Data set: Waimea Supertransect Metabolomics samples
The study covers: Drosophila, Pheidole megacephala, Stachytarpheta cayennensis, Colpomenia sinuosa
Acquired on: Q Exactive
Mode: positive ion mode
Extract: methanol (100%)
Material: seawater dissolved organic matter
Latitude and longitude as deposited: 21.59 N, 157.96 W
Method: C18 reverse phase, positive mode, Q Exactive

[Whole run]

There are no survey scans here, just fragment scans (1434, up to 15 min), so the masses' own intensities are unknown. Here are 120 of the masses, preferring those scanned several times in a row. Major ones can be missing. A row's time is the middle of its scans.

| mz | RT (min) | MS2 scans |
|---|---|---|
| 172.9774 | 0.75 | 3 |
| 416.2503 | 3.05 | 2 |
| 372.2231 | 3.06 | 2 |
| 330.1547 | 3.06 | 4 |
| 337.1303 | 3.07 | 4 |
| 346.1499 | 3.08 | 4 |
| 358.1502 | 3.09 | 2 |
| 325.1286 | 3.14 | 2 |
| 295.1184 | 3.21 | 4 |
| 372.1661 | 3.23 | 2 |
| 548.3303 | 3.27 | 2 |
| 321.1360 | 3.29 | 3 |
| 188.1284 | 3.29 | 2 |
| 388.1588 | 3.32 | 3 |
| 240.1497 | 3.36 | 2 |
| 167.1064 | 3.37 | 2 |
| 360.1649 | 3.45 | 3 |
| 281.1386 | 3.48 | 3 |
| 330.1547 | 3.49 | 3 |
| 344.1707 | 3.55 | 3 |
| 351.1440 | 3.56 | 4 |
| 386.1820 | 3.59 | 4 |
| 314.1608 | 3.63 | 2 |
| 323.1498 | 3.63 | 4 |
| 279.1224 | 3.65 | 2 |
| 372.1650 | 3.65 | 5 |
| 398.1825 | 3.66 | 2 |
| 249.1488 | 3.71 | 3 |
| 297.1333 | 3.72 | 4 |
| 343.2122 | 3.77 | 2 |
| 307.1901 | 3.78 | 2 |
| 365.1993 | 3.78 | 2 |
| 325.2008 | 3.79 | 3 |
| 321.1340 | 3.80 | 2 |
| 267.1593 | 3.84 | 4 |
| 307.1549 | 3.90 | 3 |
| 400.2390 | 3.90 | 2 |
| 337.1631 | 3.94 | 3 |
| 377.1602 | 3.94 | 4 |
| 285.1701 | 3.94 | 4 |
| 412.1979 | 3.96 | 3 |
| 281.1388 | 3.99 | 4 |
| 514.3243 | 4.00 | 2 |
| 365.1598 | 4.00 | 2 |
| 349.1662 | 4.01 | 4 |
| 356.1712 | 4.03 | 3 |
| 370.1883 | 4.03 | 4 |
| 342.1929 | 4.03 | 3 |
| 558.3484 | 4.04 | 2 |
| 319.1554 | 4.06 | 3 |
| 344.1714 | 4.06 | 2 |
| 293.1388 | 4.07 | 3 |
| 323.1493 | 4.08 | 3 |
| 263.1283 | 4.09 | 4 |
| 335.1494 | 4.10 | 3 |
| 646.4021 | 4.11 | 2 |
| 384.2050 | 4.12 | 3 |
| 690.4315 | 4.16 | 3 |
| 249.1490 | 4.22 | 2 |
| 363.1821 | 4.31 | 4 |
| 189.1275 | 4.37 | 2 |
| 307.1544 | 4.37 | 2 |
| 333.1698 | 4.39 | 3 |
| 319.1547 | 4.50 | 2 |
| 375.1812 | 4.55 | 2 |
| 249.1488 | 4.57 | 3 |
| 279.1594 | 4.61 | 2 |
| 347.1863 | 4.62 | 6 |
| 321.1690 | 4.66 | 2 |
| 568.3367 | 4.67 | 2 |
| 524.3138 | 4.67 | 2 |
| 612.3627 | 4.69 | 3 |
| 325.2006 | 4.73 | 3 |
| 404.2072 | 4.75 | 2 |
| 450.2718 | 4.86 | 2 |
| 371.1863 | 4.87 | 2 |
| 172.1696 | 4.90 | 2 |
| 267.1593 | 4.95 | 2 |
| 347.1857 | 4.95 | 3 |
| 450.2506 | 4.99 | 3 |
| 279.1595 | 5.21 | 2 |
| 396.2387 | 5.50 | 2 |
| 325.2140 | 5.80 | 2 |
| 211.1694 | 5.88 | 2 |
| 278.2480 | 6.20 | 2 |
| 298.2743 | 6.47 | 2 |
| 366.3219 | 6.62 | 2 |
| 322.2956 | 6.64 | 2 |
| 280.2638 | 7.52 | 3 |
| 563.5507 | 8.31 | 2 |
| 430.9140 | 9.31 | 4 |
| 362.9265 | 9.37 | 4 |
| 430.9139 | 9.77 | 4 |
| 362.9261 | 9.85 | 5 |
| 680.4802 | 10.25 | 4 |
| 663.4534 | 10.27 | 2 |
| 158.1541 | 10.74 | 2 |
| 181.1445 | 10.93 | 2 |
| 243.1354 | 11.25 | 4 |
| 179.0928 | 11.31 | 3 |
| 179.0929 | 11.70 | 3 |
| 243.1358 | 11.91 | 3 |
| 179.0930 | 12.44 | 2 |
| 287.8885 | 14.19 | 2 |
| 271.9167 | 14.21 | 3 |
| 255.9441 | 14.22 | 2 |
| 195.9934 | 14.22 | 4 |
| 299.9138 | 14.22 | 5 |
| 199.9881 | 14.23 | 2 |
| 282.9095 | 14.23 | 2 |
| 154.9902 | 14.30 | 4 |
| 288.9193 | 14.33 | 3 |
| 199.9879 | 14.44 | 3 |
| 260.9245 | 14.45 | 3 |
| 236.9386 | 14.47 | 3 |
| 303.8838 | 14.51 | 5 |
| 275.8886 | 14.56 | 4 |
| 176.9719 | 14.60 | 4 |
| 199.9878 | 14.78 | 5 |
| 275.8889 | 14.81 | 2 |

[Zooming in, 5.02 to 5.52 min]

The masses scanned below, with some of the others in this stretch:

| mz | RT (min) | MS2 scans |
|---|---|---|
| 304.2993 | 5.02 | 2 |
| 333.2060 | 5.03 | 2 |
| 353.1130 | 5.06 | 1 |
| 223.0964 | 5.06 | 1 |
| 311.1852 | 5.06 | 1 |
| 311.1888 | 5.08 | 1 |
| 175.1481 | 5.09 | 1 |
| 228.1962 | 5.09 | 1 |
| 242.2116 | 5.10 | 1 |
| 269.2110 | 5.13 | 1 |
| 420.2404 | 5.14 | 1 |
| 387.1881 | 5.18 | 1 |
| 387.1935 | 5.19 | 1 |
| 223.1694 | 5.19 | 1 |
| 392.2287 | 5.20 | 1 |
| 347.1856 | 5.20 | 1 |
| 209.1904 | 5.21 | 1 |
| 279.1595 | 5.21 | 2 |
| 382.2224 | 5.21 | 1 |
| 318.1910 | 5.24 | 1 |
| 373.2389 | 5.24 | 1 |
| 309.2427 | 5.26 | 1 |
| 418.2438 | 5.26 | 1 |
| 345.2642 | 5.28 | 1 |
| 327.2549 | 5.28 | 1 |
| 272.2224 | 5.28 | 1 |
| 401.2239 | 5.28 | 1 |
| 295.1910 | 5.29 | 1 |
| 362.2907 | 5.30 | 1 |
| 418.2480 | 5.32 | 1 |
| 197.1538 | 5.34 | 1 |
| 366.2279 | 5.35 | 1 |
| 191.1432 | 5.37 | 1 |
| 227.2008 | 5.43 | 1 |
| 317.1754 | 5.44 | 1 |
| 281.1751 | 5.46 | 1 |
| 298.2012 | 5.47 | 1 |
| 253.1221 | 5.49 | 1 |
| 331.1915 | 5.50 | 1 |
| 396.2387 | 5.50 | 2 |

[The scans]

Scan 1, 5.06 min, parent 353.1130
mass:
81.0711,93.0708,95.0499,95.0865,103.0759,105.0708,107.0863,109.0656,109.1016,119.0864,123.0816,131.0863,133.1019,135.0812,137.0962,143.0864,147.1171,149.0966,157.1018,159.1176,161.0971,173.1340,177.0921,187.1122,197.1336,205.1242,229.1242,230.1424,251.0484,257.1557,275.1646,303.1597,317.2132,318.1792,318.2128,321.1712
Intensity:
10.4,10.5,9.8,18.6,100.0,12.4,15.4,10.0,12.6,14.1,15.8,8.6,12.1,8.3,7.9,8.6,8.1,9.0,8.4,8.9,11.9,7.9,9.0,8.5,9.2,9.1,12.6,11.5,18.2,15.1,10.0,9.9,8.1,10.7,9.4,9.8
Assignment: Best ion formula, uncertain: C17H22O6P+. A better scan would help confirm this.
Fragment ions:
  81.0711 C6H9+
  93.0708 C7H9+
  95.0499 C6H7O+
  95.0865 C7H11+
  103.0759 C5H11O2+
  105.0708 C8H9+
  107.0863 C8H11+
  109.0656 C7H9O+
  109.1016 C8H13+
  119.0864 C9H11+
  123.0816 C8H11O+
  131.0863 C10H11+
  133.1019 C10H13+
  135.0812 C9H11O+
  137.0962 C9H13O+
  143.0864 C11H11+
  147.1171 C11H15+
  149.0966 C10H13O+
  157.1018 C12H13+ loss of C5H9O6P
  159.1176 C12H15+ loss of C5H7O6P
  161.0971 C11H13O+ loss of C6H9O5P
  173.1340 C13H17+ loss of C4H5O6P
  177.0921 C11H13O2+ loss of C6H9O4P
  187.1122 C13H15O+ loss of C4H7O5P
  197.1336 C15H17+ loss of C2H5O6P
  205.1242 C13H17O2+ loss of C4H5O4P
  229.1242 C15H17O2+ loss of C2H5O4P
  251.0484 C12H12O4P+ loss of C5H10O2
  257.1557 C17H21O2+ loss of HO4P
Chance of each structure for C17H21O6P [M+H]+:
  10% COCCOCCOP(=O)(Oc1ccccc1)Oc1ccccc1 (in silico)
  90% other

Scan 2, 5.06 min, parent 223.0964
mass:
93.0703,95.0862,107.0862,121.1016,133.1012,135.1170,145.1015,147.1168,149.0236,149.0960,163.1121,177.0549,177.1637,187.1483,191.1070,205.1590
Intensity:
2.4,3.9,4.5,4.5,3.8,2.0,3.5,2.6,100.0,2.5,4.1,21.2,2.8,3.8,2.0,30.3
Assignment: [M+H]+ of C12H14O4; a weak lead is Diethyl phthalate, CCOC(=O)c1ccccc1C(=O)OCC or something close to it.
Fragment ions:
  107.0862 C8H11+ loss of C4H4O4
  121.1016 C9H13+ loss of C3H2O4
  149.0236 C8H5O3+ loss of C4H10O
  177.0549 C10H9O3+ loss of C2H6O
Chance of each structure for C12H14O4 [M+H]+:
  45% Diethyl phthalate, CCOC(=O)c1ccccc1C(=O)OCC
  55% other

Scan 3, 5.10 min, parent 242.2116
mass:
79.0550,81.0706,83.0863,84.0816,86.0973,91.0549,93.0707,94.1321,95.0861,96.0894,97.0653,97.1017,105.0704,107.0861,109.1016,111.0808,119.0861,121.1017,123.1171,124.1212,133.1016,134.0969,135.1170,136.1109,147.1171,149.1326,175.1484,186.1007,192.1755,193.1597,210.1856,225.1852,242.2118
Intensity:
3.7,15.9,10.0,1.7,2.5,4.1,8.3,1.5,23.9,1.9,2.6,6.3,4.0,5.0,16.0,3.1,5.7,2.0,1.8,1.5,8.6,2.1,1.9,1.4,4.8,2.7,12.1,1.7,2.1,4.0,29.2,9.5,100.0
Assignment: Ion formula C14H28NO2+; adduct and structure open.
Fragment ions:
  79.0550 C6H7+
  81.0706 C6H9+ loss of C8H19NO2
  83.0863 C6H11+ loss of C8H17NO2
  84.0816 C5H10N+ loss of C9H18O2
  86.0973 C5H12N+ loss of C9H16O2
  91.0549 C7H7+
  93.0707 C7H9+
  95.0861 C7H11+ loss of C7H17NO2
  97.0653 C6H9O+ loss of C8H19NO
  97.1017 C7H13+ loss of C7H15NO2
  105.0704 C8H9+
  107.0861 C8H11+
  109.1016 C8H13+ loss of C6H15NO2
  111.0808 C7H11O+ loss of C7H17NO
  119.0861 C9H11+
  121.1017 C9H13+
  123.1171 C9H15+ loss of C5H13NO2
  133.1016 C10H13+
  147.1171 C11H15+
  149.1326 C11H17+
  175.1484 C13H19+
  192.1755 C13H22N+
  193.1597 C13H21O+
  210.1856 C13H24NO+ loss of CH4O
  225.1852 C14H25O2+ loss of NH3
  242.2118 C14H28NO2+ precursor

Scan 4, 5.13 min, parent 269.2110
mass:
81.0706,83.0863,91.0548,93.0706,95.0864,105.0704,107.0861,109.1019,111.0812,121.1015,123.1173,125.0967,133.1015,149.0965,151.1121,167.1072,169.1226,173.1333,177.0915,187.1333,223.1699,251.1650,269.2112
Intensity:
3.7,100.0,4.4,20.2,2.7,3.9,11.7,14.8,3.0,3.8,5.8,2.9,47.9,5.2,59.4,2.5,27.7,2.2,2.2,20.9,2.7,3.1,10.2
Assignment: Ion formula C16H29O3+; adduct and structure open.
Fragment ions:
  83.0863 C6H11+ loss of C10H18O3
  91.0548 C7H7+
  93.0706 C7H9+ loss of C9H20O3
  107.0861 C8H11+ loss of C8H18O3
  109.1019 C8H13+ loss of C8H16O3
  123.1173 C9H15+ loss of C7H14O3
  133.1015 C10H13+
  151.1121 C10H15O+ loss of C6H14O2
  169.1226 C10H17O2+ loss of C6H12O
  187.1333 C10H19O3+ loss of C6H10
  269.2112 C16H29O3+ precursor

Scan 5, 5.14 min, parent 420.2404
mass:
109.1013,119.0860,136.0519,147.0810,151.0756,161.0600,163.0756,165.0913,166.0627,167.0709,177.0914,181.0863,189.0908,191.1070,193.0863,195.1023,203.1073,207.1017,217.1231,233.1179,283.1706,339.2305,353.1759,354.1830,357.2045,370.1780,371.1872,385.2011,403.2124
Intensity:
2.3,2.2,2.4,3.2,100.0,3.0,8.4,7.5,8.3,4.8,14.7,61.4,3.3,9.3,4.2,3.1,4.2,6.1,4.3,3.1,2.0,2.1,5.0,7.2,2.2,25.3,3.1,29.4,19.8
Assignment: Candidate ion formulas, none certain: C23H34NO6+, score 0.23. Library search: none.

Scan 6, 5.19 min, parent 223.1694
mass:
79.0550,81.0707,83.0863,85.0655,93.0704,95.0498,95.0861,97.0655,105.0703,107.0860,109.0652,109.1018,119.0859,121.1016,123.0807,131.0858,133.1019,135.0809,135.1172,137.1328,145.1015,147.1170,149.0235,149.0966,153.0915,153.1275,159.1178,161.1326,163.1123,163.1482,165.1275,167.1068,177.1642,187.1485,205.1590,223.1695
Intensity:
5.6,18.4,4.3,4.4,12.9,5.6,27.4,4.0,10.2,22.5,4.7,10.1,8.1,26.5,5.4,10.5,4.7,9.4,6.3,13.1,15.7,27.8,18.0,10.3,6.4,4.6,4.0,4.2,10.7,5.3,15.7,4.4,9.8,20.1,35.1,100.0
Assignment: Ion formula C14H23O2+; adduct and structure open.
Fragment ions:
  79.0550 C6H7+ loss of C8H16O2
  81.0707 C6H9+ loss of C8H14O2
  83.0863 C6H11+ loss of C8H12O2
  85.0655 C5H9O+ loss of C9H14O
  93.0704 C7H9+ loss of C7H14O2
  95.0498 C6H7O+ loss of C8H16O
  95.0861 C7H11+ loss of C7H12O2
  97.0655 C6H9O+ loss of C8H14O
  105.0703 C8H9+ loss of C6H14O2
  107.0860 C8H11+ loss of C6H12O2
  109.0652 C7H9O+ loss of C7H14O
  109.1018 C8H13+ loss of C6H10O2
  119.0859 C9H11+ loss of C5H12O2
  121.1016 C9H13+ loss of C5H10O2
  123.0807 C8H11O+ loss of C6H12O
  133.1019 C10H13+ loss of C4H10O2
  135.0809 C9H11O+ loss of C5H12O
  135.1172 C10H15+ loss of C4H8O2
  137.1328 C10H17+ loss of C4H6O2
  145.1015 C11H13+
  147.1170 C11H15+ loss of C3H8O2
  149.0966 C10H13O+ loss of C4H10O
  153.0915 C9H13O2+ loss of C5H10
  153.1275 C10H17O+ loss of C4H6O
  159.1178 C12H15+
  161.1326 C12H17+ loss of C2H6O2
  163.1123 C11H15O+ loss of C3H8O
  163.1482 C12H19+ loss of C2H4O2
  165.1275 C11H17O+ loss of C3H6O
  167.1068 C10H15O2+ loss of C4H8
  177.1642 C13H21+ loss of CH2O2
  187.1485 C14H19+ loss of 2 H2O
  205.1590 C14H21O+ loss of H2O
  223.1695 C14H23O2+ precursor

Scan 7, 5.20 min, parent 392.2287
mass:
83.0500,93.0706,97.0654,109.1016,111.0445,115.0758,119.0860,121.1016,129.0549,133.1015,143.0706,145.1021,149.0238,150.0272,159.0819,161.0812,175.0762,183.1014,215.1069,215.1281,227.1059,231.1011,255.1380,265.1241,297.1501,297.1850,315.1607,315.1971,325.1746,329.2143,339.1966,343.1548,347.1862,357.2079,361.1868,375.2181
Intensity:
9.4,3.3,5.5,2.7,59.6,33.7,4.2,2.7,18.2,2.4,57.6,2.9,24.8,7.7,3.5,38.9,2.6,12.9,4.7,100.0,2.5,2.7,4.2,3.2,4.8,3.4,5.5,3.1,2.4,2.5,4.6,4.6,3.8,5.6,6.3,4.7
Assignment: C18H34NO8+; most likely C18H30O8 as [M+NH4]+. No structure assigned.
Fragment ions:
  83.0500 C5H7O+
  97.0654 C6H9O+
  111.0445 C6H7O2+
  115.0758 C6H11O2+
  119.0860 C9H11+
  129.0549 C6H9O3+
  143.0706 C7H11O3+
  149.0238 C8H5O3+
  161.0812 C7H13O4+
  183.1014 C10H15O3+
  215.1069 C14H15O2+
  215.1281 C11H19O4+ loss of C7H15NO4
  361.1868 C17H29O8+ loss of CH5N
Chance of each structure for C18H30O8 [M+NH4]+:
  31% COC(=O)CCCCC(=O)OCCCCOC(=O)CCCCC(=O)OC
  69% other

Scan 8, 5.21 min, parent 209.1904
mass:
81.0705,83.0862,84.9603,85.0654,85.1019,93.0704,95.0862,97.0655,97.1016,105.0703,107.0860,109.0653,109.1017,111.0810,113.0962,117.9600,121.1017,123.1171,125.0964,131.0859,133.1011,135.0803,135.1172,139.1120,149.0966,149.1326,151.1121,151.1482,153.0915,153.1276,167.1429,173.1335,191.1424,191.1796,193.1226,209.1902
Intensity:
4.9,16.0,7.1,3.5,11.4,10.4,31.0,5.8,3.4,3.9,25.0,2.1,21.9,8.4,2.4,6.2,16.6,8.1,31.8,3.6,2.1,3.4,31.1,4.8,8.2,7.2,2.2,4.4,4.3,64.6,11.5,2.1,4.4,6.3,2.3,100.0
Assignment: Ion formula C14H25O+; adduct and structure open.
Fragment ions:
  81.0705 C6H9+ loss of C8H16O
  83.0862 C6H11+ loss of C8H14O
  85.0654 C5H9O+ loss of C9H16
  85.1019 C6H13+ loss of C8H12O
  93.0704 C7H9+ loss of C7H16O
  95.0862 C7H11+ loss of C7H14O
  97.0655 C6H9O+ loss of C8H16
  97.1016 C7H13+ loss of C7H12O
  105.0703 C8H9+
  107.0860 C8H11+ loss of C6H14O
  109.1017 C8H13+ loss of C6H12O
  111.0810 C7H11O+ loss of C7H14
  121.1017 C9H13+ loss of C5H12O
  123.1171 C9H15+ loss of C5H10O
  125.0964 C8H13O+ loss of C6H12
  135.1172 C10H15+ loss of C4H10O
  139.1120 C9H15O+ loss of C5H10
  149.1326 C11H17+ loss of C3H8O
  151.1482 C11H19+ loss of C3H6O
  153.1276 C10H17O+ loss of C4H8
  167.1429 C11H19O+ loss of C3H6
  191.1796 C14H23+ loss of H2O
  209.1902 C14H25O+ precursor

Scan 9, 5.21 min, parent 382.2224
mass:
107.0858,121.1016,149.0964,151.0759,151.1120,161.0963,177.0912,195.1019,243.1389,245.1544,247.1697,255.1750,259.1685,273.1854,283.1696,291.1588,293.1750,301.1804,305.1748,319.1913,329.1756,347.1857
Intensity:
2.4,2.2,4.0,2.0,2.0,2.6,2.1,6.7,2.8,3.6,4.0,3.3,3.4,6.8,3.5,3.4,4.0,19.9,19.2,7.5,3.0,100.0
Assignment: C20H32NO6+; most likely C20H28O6 as [M+NH4]+. No structure assigned.
Fragment ions:
  195.1019 C11H15O3+ loss of C9H17NO3
  247.1697 C16H23O2+ loss of C4H9NO4
  273.1854 C18H25O2+ loss of C2H7NO4
  301.1804 C19H25O3+
  305.1748 C18H25O4+ loss of C2H7NO2
  319.1913 C19H27O4+ loss of CH5NO2
  347.1857 C20H27O5+ loss of H2O + NH3

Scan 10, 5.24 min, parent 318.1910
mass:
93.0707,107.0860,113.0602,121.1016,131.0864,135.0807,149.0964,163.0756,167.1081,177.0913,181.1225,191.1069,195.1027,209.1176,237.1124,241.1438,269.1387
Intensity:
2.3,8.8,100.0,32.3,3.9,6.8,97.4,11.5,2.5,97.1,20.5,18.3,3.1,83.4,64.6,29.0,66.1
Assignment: C15H28NO6+; most likely C15H24O6 as [M+NH4]+. No structure assigned.
Fragment ions:
  107.0860 C8H11+
  113.0602 C6H9O2+
  121.1016 C9H13+ loss of C6H15NO6
  135.0807 C9H11O+
  149.0964 C10H13O+
  163.0756 C10H11O2+
  181.1225 C11H17O2+ loss of C4H11NO4
  191.1069 C12H15O2+
  209.1176 C12H17O3+
  237.1124 C13H17O4+
  241.1438 C13H21O4+ loss of C2H7NO2
  269.1387 C14H21O5+

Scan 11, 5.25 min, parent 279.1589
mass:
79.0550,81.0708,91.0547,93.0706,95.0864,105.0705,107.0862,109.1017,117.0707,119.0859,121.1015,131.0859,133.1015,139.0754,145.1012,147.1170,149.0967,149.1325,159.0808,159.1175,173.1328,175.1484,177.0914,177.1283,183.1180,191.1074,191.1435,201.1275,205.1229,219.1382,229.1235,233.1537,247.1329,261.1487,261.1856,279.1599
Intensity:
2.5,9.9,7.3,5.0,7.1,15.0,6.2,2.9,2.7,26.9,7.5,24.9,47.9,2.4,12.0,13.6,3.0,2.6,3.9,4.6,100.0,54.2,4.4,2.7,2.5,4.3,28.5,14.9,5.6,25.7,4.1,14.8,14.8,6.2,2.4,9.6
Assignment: Ion formula C16H23O4+; adduct and structure open. A better scan would help confirm this.
Fragment ions:
  81.0708 C6H9+ loss of C10H14O4
  91.0547 C7H7+ loss of C9H16O4
  93.0706 C7H9+ loss of C9H14O4
  95.0864 C7H11+ loss of C9H12O4
  105.0705 C8H9+ loss of C8H14O4
  107.0862 C8H11+ loss of C8H12O4
  119.0859 C9H11+ loss of C7H12O4
  121.1015 C9H13+ loss of C7H10O4
  131.0859 C10H11+ loss of C6H12O4
  133.1015 C10H13+ loss of C6H10O4
  145.1012 C11H13+ loss of C5H10O4
  147.1170 C11H15+ loss of C5H8O4
  159.1175 C12H15+ loss of C4H8O4
  173.1328 C13H17+ loss of C3H6O4
  175.1484 C13H19+ loss of C3H4O4
  177.0914 C11H13O2+ loss of C5H10O2
  191.1074 C12H15O2+ loss of C4H8O2
  191.1435 C13H19O+ loss of C3H4O3
  201.1275 C14H17O+ loss of C2H6O3
  205.1229 C13H17O2+ loss of C3H6O2
  219.1382 C14H19O2+ loss of C2H4O2
  229.1235 C15H17O2+
  233.1537 C15H21O2+ loss of CH2O2
  247.1329 C15H19O3+ loss of CH4O
  261.1487 C16H21O3+ loss of H2O
  279.1599 C16H23O4+ precursor

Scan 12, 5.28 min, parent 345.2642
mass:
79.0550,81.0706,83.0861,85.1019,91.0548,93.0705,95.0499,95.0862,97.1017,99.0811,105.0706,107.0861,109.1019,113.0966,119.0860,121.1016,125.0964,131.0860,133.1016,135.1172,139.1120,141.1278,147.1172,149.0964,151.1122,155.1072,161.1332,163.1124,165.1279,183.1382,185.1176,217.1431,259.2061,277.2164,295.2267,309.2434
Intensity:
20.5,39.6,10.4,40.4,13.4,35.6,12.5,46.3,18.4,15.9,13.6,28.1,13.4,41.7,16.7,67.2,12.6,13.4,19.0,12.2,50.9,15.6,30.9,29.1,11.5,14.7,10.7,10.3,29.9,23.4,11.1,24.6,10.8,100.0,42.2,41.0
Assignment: A weak lead: FA 18:1;O3 methyl ester, C19H36O5, [M+H]+.
Fragment ions:
  79.0550 C6H7+
  81.0706 C6H9+
  83.0861 C6H11+
  85.1019 C6H13+
  91.0548 C7H7+
  93.0705 C7H9+
  95.0499 C6H7O+
  95.0862 C7H11+
  97.1017 C7H13+
  99.0811 C6H11O+
  105.0706 C8H9+
  107.0861 C8H11+
  109.1019 C8H13+
  113.0966 C7H13O+
  119.0860 C9H11+
  121.1016 C9H13+
  125.0964 C8H13O+
  131.0860 C10H11+
  133.1016 C10H13+
  135.1172 C10H15+
  139.1120 C9H15O+
  141.1278 C9H17O+
  147.1172 C11H15+
  149.0964 C10H13O+
  151.1122 C10H15O+
  155.1072 C9H15O2+ loss of C10H22O3
  161.1332 C12H17+
  163.1124 C11H15O+
  165.1279 C11H17O+
  183.1382 C11H19O2+ loss of C8H18O3
  185.1176 C10H17O3+ loss of C9H20O2
  259.2061 C18H27O+
  277.2164 C18H29O2+
  295.2267 C18H31O3+
  309.2434 C19H33O3+ loss of 2 H2O

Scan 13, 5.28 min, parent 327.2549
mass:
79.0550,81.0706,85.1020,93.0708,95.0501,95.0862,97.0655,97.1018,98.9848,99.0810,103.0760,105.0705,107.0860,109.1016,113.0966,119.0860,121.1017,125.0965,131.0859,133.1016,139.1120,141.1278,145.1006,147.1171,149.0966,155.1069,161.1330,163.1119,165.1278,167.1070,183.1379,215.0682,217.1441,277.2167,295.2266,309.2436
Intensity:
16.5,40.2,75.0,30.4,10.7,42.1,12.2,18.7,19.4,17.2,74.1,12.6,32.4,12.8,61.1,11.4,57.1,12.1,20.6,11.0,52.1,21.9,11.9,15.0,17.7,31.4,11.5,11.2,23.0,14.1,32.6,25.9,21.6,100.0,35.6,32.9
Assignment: Elutes with scan 12, and the two masses fit one molecule, C19H36O5, as [M+H]+ there and [M+H-H2O]+ here. The ion is then C19H35O4+.
Fragment ions:
  79.0550 C6H7+
  81.0706 C6H9+
  85.1020 C6H13+
  93.0708 C7H9+
  95.0501 C6H7O+
  95.0862 C7H11+
  97.0655 C6H9O+
  97.1018 C7H13+
  99.0810 C6H11O+
  103.0760 C5H11O2+
  105.0705 C8H9+
  107.0860 C8H11+
  109.1016 C8H13+
  113.0966 C7H13O+
  119.0860 C9H11+
  121.1017 C9H13+
  125.0965 C8H13O+
  131.0859 C10H11+
  133.1016 C10H13+
  139.1120 C9H15O+ loss of C10H20O3
  141.1278 C9H17O+ loss of C10H18O3
  147.1171 C11H15+
  149.0966 C10H13O+
  155.1069 C9H15O2+ loss of C10H20O2
  161.1330 C12H17+
  163.1119 C11H15O+
  165.1278 C11H17O+ loss of C8H18O3
  167.1070 C10H15O2+ loss of C9H20O2
  183.1379 C11H19O2+ loss of C8H16O2
  217.1441 C11H21O4+ loss of C8H14
  277.2167 C18H29O2+
  295.2266 C18H31O3+ loss of CH4O
  309.2436 C19H33O3+ loss of H2O

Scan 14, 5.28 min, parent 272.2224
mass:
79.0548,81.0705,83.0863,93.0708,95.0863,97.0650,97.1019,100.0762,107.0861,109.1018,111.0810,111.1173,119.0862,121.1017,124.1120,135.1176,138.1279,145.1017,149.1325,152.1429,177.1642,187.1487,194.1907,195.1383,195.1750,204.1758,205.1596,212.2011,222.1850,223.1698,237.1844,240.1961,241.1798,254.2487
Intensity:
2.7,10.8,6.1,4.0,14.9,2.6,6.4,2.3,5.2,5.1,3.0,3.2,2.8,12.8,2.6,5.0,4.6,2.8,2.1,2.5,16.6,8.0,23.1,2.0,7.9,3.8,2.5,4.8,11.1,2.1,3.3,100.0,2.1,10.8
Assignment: Ion formula C15H30NO3+; adduct and structure open.
Fragment ions:
  81.0705 C6H9+ loss of C9H21NO3
  83.0863 C6H11+ loss of C9H19NO3
  95.0863 C7H11+ loss of C8H19NO3
  97.1019 C7H13+ loss of C8H17NO3
  107.0861 C8H11+
  109.1018 C8H13+ loss of C7H17NO3
  121.1017 C9H13+
  135.1176 C10H15+
  138.1279 C9H16N+ loss of C6H14O3
  177.1642 C13H21+
  187.1487 C14H19+
  194.1907 C13H24N+ loss of C2H6O3
  195.1750 C13H23O+ loss of C2H7NO2
  212.2011 C13H26NO+ loss of C2H4O2
  222.1850 C14H24NO+
  240.1961 C14H26NO2+ loss of CH4O

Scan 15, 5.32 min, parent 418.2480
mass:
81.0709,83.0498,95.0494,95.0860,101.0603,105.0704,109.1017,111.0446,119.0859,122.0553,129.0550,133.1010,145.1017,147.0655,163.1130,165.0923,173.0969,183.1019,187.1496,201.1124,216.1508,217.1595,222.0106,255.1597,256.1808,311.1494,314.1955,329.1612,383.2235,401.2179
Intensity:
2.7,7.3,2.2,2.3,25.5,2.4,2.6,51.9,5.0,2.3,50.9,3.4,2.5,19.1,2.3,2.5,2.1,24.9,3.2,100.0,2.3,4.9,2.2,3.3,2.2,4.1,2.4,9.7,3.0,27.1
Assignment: Likely magnesium adduct ion: MgC17H38N4O4S+.

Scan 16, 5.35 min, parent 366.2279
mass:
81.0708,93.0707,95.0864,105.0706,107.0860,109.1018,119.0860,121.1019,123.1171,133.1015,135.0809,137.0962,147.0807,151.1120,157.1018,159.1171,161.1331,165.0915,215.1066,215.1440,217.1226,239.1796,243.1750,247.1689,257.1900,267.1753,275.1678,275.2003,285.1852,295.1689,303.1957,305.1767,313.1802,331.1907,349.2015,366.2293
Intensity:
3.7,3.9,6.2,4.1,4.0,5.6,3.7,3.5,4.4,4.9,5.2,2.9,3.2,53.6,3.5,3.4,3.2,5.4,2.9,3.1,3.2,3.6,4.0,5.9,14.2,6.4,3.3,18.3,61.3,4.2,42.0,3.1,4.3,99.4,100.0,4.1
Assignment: C20H32NO5+; most likely C20H28O5 as [M+NH4]+. No structure assigned. Class: Prenol lipids.
Fragment ions:
  95.0864 C7H11+
  105.0706 C8H9+
  109.1018 C8H13+
  123.1171 C9H15+
  133.1015 C10H13+
  135.0809 C9H11O+
  151.1120 C10H15O+
  165.0915 C10H13O2+
  257.1900 C18H25O+ loss of C2H7NO4
  267.1753 C19H23O+
  275.2003 C18H27O2+ loss of C2H5NO3
  285.1852 C19H25O2+
  303.1957 C19H27O3+ loss of CH5NO2
  313.1802 C20H25O3+ loss of 2 H2O + NH3
  331.1907 C20H27O4+ loss of H2O + NH3
  349.2015 C20H29O5+ loss of NH3
  366.2293 C20H32NO5+ precursor

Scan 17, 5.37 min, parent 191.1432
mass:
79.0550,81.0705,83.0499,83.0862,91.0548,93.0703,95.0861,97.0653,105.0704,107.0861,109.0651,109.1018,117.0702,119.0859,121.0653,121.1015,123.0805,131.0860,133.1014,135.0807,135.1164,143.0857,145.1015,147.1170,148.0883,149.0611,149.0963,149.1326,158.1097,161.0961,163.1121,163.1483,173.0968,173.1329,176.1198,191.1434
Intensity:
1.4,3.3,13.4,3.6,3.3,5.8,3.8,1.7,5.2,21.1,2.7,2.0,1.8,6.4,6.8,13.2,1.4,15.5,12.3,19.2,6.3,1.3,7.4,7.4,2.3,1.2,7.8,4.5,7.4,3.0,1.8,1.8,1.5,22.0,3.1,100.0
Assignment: Ion formula C13H19O+; adduct and structure open.
Fragment ions:
  79.0550 C6H7+ loss of C7H12O
  81.0705 C6H9+ loss of C7H10O
  83.0499 C5H7O+ loss of C8H12
  83.0862 C6H11+ loss of C7H8O
  91.0548 C7H7+ loss of C6H12O
  93.0703 C7H9+ loss of C6H10O
  95.0861 C7H11+ loss of C6H8O
  97.0653 C6H9O+ loss of C7H10
  105.0704 C8H9+ loss of C5H10O
  107.0861 C8H11+ loss of C5H8O
  109.0651 C7H9O+ loss of C6H10
  109.1018 C8H13+ loss of C5H6O
  117.0702 C9H9+ loss of C4H10O
  119.0859 C9H11+ loss of C4H8O
  121.0653 C8H9O+ loss of C5H10
  121.1015 C9H13+ loss of C4H6O
  123.0805 C8H11O+ loss of C5H8
  131.0860 C10H11+ loss of C3H8O
  133.1014 C10H13+ loss of C3H6O
  135.0807 C9H11O+ loss of C4H8
  135.1164 C10H15+ loss of C3H4O
  143.0857 C11H11+
  145.1015 C11H13+ loss of C2H6O
  147.1170 C11H15+ loss of C2H4O
  148.0883 C10H12O+•
  149.0963 C10H13O+ loss of C3H6
  149.1326 C11H17+ loss of C2H2O
  158.1097 C12H14+•
  161.0961 C11H13O+ loss of C2H6
  163.1121 C11H15O+ loss of C2H4
  163.1483 C12H19+ loss of CO
  173.1329 C13H17+ loss of H2O
  176.1198 C12H16O+•
  191.1434 C13H19O+ precursor

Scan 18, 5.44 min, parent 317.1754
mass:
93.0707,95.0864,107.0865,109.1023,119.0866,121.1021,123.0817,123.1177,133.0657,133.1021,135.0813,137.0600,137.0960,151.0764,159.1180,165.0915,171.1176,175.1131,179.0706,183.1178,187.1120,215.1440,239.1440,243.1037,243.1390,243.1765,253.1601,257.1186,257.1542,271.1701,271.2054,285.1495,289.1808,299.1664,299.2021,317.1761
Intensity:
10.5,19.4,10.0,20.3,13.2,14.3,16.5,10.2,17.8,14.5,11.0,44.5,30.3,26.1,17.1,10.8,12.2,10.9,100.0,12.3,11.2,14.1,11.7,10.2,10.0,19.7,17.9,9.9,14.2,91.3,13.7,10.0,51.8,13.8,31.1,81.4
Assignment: Ion formula C19H25O4+; adduct and structure open.
Fragment ions:
  93.0707 C7H9+
  95.0864 C7H11+
  107.0865 C8H11+
  109.1023 C8H13+
  119.0866 C9H11+ loss of C10H14O4
  121.1021 C9H13+ loss of C10H12O4
  123.0817 C8H11O+ loss of C11H14O3
  123.1177 C9H15+ loss of C10H10O4
  133.0657 C9H9O+ loss of C10H16O3
  133.1021 C10H13+ loss of C9H12O4
  135.0813 C9H11O+ loss of C10H14O3
  137.0600 C8H9O2+ loss of C11H16O2
  137.0960 C9H13O+ loss of C10H12O3
  151.0764 C9H11O2+ loss of C10H14O2
  159.1180 C12H15+ loss of C7H10O4
  165.0915 C10H13O2+ loss of C9H12O2
  171.1176 C13H15+ loss of C6H10O4
  175.1131 C12H15O+ loss of C7H10O3
  179.0706 C10H11O3+ loss of C9H14O
  183.1178 C14H15+ loss of C5H10O4
  187.1120 C13H15O+ loss of C6H10O3
  215.1440 C15H19O+ loss of C4H6O3
  239.1440 C17H19O+ loss of C2H6O3
  243.1037 C15H15O3+ loss of C4H10O
  243.1390 C16H19O2+ loss of C3H6O2
  243.1765 C17H23O+ loss of C2H2O3
  253.1601 C18H21O+ loss of CH2O2 + H2O
  257.1186 C16H17O3+ loss of C3H8O
  257.1542 C17H21O2+ loss of C2H4O2
  271.1701 C18H23O2+ loss of CH2O2
  285.1495 C18H21O3+ loss of CH4O
  289.1808 C18H25O3+ loss of CO
  299.1664 C19H23O3+ loss of H2O
  317.1761 C19H25O4+ precursor

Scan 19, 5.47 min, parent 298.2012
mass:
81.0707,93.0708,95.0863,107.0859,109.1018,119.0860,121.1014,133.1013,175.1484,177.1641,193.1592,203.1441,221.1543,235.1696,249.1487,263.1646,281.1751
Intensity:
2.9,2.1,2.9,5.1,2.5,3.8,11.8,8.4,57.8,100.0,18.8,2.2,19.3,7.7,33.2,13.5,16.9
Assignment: Ion formula C16H28NO4+; adduct and structure open.
Fragment ions:
  107.0859 C8H11+ loss of C8H17NO4
  121.1014 C9H13+ loss of C7H15NO4
  133.1013 C10H13+ loss of C6H15NO4
  175.1484 C13H19+ loss of C3H9NO4
  177.1641 C13H21+ loss of C3H7NO4
  193.1592 C13H21O+ loss of C3H7NO3
  221.1543 C14H21O2+ loss of C2H7NO2
  235.1696 C15H23O2+ loss of CH5NO2
  249.1487 C15H21O3+
  263.1646 C16H23O3+ loss of H2O + NH3
  281.1751 C16H25O4+ loss of NH3

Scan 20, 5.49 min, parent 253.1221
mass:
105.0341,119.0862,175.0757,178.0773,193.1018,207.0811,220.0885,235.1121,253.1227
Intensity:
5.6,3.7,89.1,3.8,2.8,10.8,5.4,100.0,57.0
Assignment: C17H17O2+; most likely C17H16O2 as [M+H]+. No structure assigned.
Fragment ions:
  105.0341 C7H5O+ loss of C10H12O
  175.0757 C11H11O2+ loss of C6H6
  207.0811 C15H11O+ loss of C2H6O
  235.1121 C17H15O+ loss of H2O
  253.1227 C17H17O2+ precursor

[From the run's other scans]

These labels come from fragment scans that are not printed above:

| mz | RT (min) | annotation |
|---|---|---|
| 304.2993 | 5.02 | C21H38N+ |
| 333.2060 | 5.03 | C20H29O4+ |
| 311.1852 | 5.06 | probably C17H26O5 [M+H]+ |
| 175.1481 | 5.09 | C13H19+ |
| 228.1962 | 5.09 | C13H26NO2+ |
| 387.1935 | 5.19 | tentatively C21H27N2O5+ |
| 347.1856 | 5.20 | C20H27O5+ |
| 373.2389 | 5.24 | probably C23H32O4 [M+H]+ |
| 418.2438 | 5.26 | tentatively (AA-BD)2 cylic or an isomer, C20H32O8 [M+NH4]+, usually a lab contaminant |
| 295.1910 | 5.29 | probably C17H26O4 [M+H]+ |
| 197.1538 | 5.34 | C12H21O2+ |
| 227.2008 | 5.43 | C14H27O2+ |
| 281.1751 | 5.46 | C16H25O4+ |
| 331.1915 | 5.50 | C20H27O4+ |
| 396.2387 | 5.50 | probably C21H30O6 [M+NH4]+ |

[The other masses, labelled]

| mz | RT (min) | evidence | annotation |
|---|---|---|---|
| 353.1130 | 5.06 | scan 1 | tentatively C17H22O6P+ |
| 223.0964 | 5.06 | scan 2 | tentatively Diethyl phthalate or an isomer, C12H14O4 [M+H]+, usually a lab contaminant |
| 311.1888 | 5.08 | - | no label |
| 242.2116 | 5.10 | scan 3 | C14H28NO2+ |
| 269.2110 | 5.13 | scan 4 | C16H29O3+ |
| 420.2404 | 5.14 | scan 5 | no label |
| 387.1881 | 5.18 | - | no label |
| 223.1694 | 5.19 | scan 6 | C14H23O2+ |
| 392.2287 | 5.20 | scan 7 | probably C18H30O8 [M+NH4]+ |
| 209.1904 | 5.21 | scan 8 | C14H25O+ |
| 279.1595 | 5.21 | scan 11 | probably C16H23O4+ |
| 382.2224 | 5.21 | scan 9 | probably C20H28O6 [M+NH4]+ |
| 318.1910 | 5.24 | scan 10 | probably C15H24O6 [M+NH4]+ |
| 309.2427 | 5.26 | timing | probably [M+H-2H2O]+ of the molecule that gives 345.2642 (tentatively FA 18:1;O3 methyl ester) |
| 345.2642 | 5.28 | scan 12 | tentatively FA 18:1;O3 methyl ester, C19H36O5 [M+H]+ |
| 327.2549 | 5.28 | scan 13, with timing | probably [M+H-H2O]+ of the molecule that gives 345.2642 (tentatively FA 18:1;O3 methyl ester) |
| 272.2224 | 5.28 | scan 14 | C15H30NO3+ |
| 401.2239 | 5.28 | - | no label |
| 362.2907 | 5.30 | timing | probably [M+NH4]+ of the molecule that gives 345.2642 (tentatively FA 18:1;O3 methyl ester) |
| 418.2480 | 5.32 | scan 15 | probably a magnesium adduct ion |
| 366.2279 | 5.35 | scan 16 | probably C20H28O5 [M+NH4]+ |
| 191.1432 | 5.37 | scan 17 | C13H19O+ |
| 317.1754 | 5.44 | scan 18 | C19H25O4+ |
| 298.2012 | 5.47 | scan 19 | C16H28NO4+ |
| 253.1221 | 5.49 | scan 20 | probably C17H16O2 [M+H]+ |

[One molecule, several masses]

- At 5.28 min, 4 masses probably come from one molecule, tentatively FA 18:1;O3 methyl ester (C19H36O5): 345.2642 [M+H]+, 362.2907 [M+NH4]+, 327.2549 [M+H-H2O]+ and 309.2427 [M+H-2H2O]+.